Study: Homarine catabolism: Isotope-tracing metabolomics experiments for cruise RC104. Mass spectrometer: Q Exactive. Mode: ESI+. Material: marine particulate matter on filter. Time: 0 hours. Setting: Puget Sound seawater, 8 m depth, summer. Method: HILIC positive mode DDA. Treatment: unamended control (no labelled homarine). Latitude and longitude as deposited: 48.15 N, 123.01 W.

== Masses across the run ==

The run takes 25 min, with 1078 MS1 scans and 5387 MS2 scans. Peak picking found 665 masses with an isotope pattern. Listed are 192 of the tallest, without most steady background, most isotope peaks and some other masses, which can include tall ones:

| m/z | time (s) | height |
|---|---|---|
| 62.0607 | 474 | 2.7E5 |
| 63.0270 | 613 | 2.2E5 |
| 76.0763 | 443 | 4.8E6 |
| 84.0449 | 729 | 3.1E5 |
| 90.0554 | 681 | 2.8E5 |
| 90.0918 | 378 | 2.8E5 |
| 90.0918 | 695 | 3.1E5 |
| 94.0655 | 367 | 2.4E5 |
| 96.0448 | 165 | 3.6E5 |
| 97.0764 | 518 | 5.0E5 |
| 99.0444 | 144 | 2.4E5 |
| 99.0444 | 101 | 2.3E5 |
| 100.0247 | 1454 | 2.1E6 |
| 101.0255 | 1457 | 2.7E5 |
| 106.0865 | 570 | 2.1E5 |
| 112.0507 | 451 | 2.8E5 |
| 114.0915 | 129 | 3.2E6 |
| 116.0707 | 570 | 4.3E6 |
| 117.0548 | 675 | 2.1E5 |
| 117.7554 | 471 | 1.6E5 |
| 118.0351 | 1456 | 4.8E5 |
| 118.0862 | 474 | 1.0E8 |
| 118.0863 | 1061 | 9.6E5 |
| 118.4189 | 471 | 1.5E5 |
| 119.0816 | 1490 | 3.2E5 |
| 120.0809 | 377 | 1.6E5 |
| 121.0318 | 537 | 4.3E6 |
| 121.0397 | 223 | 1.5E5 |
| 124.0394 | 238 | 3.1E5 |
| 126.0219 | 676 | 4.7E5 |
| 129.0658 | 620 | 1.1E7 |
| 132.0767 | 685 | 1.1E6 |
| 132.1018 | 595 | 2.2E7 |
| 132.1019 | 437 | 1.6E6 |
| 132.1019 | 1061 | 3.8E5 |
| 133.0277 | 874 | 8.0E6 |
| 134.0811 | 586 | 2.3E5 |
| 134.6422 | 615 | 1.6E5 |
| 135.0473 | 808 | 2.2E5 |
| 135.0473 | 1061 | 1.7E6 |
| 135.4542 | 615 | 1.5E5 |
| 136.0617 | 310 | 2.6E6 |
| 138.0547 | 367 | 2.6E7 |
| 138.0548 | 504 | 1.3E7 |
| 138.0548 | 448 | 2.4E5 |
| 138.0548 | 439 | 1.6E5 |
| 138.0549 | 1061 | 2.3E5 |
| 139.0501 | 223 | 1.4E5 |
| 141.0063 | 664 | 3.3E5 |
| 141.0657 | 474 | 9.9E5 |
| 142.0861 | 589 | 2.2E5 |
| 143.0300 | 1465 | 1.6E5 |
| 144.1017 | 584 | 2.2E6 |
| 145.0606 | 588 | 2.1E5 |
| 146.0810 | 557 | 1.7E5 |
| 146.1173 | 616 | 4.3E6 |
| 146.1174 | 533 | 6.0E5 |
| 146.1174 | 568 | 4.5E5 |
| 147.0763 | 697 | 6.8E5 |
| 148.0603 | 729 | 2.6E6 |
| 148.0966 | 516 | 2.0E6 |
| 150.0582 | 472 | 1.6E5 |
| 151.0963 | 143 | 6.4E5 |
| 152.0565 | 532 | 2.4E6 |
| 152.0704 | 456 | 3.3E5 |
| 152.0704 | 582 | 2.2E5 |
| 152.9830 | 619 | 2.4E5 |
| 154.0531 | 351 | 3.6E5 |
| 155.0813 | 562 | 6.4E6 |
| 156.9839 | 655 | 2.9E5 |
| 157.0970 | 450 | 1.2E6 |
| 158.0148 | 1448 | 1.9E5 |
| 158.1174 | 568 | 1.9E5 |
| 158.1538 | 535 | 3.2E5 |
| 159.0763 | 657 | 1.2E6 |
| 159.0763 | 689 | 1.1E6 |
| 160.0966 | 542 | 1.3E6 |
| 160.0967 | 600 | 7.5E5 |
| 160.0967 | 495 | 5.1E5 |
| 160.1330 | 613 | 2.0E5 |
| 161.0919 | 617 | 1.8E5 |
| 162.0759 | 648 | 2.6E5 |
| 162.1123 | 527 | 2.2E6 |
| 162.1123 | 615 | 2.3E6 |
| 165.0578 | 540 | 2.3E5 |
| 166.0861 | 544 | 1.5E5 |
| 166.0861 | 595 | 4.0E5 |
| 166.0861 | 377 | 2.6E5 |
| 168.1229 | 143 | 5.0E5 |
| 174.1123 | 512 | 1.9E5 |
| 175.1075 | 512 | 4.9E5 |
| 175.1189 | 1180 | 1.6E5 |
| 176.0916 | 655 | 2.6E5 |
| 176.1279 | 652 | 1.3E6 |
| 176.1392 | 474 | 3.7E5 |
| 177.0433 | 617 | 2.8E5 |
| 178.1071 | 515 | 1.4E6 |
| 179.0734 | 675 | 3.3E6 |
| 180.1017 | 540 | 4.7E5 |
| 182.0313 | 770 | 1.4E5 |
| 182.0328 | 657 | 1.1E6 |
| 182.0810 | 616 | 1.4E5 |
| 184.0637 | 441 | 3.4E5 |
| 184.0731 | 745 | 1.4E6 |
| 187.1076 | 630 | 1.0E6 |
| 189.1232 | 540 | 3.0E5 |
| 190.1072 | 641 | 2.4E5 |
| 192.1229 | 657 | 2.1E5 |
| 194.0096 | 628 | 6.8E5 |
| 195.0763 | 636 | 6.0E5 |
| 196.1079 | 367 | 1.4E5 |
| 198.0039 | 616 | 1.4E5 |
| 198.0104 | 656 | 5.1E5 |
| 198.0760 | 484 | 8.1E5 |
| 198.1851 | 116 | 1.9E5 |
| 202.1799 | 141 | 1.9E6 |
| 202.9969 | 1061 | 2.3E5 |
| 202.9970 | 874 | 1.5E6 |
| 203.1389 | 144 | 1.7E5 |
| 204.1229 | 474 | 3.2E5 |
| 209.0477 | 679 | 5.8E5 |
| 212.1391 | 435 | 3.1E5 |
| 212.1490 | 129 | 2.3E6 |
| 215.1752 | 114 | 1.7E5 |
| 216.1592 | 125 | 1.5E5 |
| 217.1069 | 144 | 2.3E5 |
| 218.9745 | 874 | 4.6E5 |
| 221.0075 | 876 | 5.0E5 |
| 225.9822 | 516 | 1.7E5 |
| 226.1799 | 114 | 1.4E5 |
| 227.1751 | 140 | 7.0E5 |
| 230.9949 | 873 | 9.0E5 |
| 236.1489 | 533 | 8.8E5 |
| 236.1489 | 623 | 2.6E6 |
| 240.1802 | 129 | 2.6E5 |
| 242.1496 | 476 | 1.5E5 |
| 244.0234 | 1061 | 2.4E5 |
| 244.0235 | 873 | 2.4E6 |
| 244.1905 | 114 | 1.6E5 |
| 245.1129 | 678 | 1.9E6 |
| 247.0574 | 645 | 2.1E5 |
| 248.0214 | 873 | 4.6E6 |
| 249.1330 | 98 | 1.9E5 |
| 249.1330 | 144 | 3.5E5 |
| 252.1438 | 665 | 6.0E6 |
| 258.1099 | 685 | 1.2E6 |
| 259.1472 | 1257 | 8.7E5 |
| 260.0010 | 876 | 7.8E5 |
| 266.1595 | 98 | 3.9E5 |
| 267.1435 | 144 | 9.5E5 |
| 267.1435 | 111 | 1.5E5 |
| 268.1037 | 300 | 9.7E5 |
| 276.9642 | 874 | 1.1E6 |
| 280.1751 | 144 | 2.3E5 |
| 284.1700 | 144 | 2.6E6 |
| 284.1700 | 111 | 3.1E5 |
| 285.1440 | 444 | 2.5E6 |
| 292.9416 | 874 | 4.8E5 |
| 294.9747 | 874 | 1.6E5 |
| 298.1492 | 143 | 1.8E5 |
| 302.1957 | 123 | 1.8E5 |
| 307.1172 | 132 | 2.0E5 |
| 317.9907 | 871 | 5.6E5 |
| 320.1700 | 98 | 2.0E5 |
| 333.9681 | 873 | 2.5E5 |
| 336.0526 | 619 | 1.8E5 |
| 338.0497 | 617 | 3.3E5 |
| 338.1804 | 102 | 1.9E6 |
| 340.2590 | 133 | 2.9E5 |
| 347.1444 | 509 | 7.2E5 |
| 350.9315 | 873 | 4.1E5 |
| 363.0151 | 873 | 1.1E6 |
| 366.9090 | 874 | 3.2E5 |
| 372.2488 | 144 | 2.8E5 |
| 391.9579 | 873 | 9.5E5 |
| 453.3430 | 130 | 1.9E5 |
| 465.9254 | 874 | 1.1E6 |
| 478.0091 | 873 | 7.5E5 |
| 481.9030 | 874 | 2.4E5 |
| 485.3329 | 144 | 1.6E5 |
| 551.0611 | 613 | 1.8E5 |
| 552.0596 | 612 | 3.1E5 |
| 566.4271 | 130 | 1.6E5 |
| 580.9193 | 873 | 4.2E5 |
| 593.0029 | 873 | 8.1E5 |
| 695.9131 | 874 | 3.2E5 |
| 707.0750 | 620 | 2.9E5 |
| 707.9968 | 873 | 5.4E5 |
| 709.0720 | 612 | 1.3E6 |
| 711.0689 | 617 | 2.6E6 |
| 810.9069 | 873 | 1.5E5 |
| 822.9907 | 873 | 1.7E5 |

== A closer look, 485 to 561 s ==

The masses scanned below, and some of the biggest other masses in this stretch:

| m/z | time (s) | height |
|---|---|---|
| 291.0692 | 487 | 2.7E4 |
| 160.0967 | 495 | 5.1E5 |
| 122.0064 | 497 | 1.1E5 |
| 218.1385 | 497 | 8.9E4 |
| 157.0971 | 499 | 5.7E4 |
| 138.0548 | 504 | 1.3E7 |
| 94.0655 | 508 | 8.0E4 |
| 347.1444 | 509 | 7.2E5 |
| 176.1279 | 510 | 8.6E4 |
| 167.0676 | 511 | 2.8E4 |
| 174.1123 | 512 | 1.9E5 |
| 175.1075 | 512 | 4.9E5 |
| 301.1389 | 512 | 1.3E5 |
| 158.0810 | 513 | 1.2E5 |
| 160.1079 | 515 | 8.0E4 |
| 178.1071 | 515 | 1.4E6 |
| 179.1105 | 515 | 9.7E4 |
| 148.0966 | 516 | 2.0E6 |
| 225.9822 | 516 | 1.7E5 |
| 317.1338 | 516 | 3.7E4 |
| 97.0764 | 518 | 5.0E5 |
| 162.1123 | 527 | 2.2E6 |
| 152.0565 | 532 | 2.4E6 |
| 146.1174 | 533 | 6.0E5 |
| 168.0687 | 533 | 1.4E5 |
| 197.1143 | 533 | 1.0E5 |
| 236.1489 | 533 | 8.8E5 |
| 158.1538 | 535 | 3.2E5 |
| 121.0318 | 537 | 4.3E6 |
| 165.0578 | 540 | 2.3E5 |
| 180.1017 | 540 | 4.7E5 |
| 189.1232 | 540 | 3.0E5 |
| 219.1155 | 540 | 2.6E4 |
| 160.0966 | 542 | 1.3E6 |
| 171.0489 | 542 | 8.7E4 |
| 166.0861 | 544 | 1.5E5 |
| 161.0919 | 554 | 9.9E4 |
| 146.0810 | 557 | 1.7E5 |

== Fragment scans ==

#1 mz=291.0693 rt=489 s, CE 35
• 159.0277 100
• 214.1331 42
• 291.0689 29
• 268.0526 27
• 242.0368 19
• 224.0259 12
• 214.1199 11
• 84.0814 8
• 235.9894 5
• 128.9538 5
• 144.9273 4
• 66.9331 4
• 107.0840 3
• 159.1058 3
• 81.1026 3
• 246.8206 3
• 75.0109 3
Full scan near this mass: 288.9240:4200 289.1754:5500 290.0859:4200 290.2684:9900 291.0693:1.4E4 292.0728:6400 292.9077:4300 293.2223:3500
Mass differences fit C5H8O4 to 159.0277. By mass alone: 84.0814 C5H10N+. No formula scored well. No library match.

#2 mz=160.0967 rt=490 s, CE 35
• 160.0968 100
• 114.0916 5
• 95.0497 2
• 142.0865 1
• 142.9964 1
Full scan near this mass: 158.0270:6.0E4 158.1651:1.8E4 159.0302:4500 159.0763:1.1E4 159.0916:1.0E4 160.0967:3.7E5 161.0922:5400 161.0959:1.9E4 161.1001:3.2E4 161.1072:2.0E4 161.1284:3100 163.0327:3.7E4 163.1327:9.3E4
Likely formula C7H13NO3 ([M+H]+, ion C7H14NO3+). Estimated probability 0.92.
Structure candidates for C7H13NO3 [M+H]+, most likely first:
  Betonicine, C[N+]1(C)CC(O)CC1C(=O)[O-] 0.30
  4-hydroxy-1-methylpiperidine-2-carboxylic acid, CN1CCC(O)CC1C(=O)O 0.04
  other 0.66

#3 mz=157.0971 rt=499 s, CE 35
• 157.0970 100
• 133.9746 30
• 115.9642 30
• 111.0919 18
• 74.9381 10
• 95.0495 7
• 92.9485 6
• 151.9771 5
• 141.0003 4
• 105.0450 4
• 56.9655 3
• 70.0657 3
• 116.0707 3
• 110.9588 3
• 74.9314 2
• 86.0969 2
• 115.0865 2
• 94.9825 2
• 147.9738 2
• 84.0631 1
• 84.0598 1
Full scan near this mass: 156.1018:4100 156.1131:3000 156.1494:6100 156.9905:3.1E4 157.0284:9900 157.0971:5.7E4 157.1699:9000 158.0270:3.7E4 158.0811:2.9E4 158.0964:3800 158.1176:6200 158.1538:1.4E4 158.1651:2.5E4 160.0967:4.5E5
Mass differences fit CH2O2 to 111.0919. Likely formula C7H12N2O2 ([M+H]+, ion C7H13N2O2+).

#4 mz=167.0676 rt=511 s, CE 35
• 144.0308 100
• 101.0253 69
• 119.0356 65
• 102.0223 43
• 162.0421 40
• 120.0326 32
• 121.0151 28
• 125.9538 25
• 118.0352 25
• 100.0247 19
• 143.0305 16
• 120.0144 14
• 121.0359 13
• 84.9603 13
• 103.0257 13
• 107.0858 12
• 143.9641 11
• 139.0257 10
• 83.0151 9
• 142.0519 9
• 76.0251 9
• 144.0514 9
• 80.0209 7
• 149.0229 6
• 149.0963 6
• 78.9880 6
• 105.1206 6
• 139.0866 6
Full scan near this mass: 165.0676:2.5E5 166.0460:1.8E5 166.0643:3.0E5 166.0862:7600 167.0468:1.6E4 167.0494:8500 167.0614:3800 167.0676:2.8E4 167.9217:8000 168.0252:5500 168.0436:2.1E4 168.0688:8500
By mass alone: 119.0356 C5H3N4+. No formula scored well. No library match. The spectrum may be mixed.

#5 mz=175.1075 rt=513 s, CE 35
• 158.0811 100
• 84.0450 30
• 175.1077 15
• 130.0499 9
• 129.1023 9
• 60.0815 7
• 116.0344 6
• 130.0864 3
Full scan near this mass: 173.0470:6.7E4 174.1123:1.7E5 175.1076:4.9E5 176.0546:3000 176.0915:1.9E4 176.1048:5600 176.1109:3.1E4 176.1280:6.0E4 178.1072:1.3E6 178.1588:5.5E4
Likely formula C7H14N2O3 ([M+H]+, ion C7H15N2O3+). Estimated probability 0.94.
Structure candidates for C7H14N2O3 [M+H]+, most likely first:
  4-amino-4-oxo-2-(propylamino)butanoic acid, CCCNC(CC(N)=O)C(=O)O 0.07
  Theanine, CCNC(=O)CCC(N)C(=O)O 0.07
  other 0.86

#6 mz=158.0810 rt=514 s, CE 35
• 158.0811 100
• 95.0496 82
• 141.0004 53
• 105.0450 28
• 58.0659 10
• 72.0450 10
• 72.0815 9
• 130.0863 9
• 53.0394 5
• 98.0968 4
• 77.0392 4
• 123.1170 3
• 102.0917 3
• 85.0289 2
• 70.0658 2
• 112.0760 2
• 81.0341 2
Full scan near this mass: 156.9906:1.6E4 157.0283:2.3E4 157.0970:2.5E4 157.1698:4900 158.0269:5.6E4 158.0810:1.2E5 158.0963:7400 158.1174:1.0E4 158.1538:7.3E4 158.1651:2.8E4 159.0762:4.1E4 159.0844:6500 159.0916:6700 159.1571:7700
Comes out with scan 5, and the two masses fit one molecule, C7H14N2O3, as [M+H]+ there and [M+H-NH3]+ here. That would make the ion C7H12NO3+.

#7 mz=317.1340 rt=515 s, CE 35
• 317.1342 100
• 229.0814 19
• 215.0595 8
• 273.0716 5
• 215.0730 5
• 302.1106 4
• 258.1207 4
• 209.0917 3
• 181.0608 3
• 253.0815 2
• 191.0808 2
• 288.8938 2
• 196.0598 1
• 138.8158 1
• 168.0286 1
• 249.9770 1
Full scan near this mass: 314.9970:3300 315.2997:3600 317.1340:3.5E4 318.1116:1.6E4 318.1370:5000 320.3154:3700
Likely formula C13H20N2O7 ([M+H]+, ion C13H21N2O7+).

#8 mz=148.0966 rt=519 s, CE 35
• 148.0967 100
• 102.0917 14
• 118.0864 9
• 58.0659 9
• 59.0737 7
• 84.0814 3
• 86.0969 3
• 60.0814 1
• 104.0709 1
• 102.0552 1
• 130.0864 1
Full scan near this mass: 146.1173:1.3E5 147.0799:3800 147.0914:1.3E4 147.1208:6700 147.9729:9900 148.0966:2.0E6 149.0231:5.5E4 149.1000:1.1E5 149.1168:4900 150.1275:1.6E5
The ion is C6H14NO3+. Estimated probability 1.00. Class: Carboxylic acids and derivatives.

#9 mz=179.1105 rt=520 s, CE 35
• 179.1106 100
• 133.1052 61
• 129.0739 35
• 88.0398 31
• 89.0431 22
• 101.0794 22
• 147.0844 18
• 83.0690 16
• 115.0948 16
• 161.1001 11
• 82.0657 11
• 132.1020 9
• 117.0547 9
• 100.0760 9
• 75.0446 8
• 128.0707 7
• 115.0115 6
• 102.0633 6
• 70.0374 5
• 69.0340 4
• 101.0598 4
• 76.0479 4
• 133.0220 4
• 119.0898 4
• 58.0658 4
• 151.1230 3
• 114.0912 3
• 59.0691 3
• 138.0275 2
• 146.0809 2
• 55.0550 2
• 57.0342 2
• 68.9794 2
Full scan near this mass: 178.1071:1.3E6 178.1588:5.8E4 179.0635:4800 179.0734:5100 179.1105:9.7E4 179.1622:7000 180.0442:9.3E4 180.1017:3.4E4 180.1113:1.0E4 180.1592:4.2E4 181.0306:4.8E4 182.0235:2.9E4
Mass differences fit H2O to 161.1001, CH4O to 147.0844, CH2O2 to 133.1052, CH2O2 + H2O to 115.0948. The ion is C7H16NO4+. What was isolated is the M+1 isotope of that ion.

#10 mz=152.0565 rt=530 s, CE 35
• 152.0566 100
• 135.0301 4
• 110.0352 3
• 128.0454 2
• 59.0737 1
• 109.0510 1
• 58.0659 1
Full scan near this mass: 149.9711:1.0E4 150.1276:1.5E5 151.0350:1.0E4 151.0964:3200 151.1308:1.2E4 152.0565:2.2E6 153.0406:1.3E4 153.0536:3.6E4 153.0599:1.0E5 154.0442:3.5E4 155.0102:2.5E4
The ion is C5H6N5O+. Estimated probability 1.00.

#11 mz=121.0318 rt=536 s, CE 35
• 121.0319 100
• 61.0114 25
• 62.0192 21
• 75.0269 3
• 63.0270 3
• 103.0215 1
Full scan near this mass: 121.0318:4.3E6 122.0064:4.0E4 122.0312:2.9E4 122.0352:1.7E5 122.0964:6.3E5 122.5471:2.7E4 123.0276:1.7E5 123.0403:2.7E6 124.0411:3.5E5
Likely formula C4H8O2S ([M+H]+, ion C4H9O2S+). Estimated probability 0.96. Class: Carboxylic acids and derivatives.

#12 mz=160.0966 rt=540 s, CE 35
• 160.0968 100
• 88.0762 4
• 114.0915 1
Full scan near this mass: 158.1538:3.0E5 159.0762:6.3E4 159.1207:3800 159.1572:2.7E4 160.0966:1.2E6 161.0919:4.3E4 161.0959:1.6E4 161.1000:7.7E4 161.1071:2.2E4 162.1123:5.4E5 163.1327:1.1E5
Mass differences fit CH2O2 to 114.0915. Likely formula C7H13NO3 ([M+H]+, ion C7H14NO3+). This scan alone may not settle the call. Estimated probability 0.73.

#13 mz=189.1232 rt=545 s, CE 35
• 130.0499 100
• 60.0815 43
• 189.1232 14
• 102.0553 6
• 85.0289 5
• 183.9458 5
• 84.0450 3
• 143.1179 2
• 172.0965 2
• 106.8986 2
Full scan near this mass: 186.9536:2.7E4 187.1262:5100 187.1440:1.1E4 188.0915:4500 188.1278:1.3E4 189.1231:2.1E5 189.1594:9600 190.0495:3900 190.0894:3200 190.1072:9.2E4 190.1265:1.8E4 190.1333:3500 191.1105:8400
The ion is C8H17N2O3+. Estimated probability 1.00.

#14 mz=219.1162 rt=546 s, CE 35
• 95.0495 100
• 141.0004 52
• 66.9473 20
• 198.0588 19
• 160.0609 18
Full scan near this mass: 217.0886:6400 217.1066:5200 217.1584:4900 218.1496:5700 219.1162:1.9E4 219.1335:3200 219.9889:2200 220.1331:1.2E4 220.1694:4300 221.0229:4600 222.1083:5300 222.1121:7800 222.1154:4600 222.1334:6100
No formula scored well. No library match.

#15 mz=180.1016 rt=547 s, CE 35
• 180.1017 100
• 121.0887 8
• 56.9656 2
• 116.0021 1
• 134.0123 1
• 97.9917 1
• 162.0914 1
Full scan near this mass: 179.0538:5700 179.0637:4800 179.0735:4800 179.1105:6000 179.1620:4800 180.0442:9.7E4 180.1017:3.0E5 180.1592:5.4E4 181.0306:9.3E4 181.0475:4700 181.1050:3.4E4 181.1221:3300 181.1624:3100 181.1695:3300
The ion is C10H14NO2+. Estimated probability 0.99.
Structure candidates for C10H13NO2 [M+H]+, most likely first:
  Sulcatin, Cc1cc[n+](C)cc1CCC(=O)[O-] 0.13
  3-(2,6-dimethyl-4-pyridinyl)propanoic acid, Cc1cc(CCC(=O)O)cc(C)n1 0.05
  other 0.82

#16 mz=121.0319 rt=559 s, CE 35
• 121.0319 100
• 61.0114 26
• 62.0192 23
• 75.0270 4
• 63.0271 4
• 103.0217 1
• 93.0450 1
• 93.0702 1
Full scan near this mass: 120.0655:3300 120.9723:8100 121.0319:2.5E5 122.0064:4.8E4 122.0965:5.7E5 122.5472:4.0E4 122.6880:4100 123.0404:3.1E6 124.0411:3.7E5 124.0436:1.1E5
Likely formula C4H8O2S ([M+H]+, ion C4H9O2S+). Estimated probability 0.96. Class: Carboxylic acids and derivatives.

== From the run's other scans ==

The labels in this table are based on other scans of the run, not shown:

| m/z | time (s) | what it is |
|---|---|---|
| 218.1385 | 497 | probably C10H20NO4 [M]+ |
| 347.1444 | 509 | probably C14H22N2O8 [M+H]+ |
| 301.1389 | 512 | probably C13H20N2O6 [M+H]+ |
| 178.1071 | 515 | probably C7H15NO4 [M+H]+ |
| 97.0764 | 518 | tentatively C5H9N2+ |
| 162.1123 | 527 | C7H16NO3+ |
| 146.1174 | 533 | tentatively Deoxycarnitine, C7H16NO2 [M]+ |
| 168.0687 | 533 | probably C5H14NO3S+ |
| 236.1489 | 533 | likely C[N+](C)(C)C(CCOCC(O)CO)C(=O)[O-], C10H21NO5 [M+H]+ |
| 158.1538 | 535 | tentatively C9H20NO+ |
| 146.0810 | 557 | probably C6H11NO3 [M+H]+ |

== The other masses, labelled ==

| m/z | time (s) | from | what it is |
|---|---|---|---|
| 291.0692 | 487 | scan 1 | not assigned |
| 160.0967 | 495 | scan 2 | probably C7H13NO3 [M+H]+ |
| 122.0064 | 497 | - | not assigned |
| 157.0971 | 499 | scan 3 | probably C7H12N2O2 [M+H]+ |
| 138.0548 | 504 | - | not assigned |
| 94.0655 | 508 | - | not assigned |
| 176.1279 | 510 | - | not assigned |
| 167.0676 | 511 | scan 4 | not assigned |
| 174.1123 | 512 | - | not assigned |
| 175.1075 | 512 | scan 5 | probably C7H14N2O3 [M+H]+ |
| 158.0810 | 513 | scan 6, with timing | probably [M+H-NH3]+ of the molecule that gives 175.1075 (C7H14N2O3) |
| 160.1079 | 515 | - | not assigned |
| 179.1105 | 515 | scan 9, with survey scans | probably an isotope peak of 178.1071 |
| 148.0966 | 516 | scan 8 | C6H14NO3+ |
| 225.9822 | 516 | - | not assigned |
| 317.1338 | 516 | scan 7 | probably C13H20N2O7 [M+H]+ |
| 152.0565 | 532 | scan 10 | C5H6N5O+ |
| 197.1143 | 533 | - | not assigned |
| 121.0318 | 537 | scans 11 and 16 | probably C4H8O2S [M+H]+ |
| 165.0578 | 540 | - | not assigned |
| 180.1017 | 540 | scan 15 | C10H14NO2+ |
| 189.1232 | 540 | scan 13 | C8H17N2O3+ |
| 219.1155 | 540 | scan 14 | not assigned |
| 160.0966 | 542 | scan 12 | probably C7H13NO3 [M+H]+ |
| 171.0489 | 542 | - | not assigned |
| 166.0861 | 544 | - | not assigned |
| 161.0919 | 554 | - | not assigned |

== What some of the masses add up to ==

- At 512 s, 2 masses probably come from one molecule, C7H14N2O3: 175.1075 [M+H]+ and 158.0810 [M+H-NH3]+.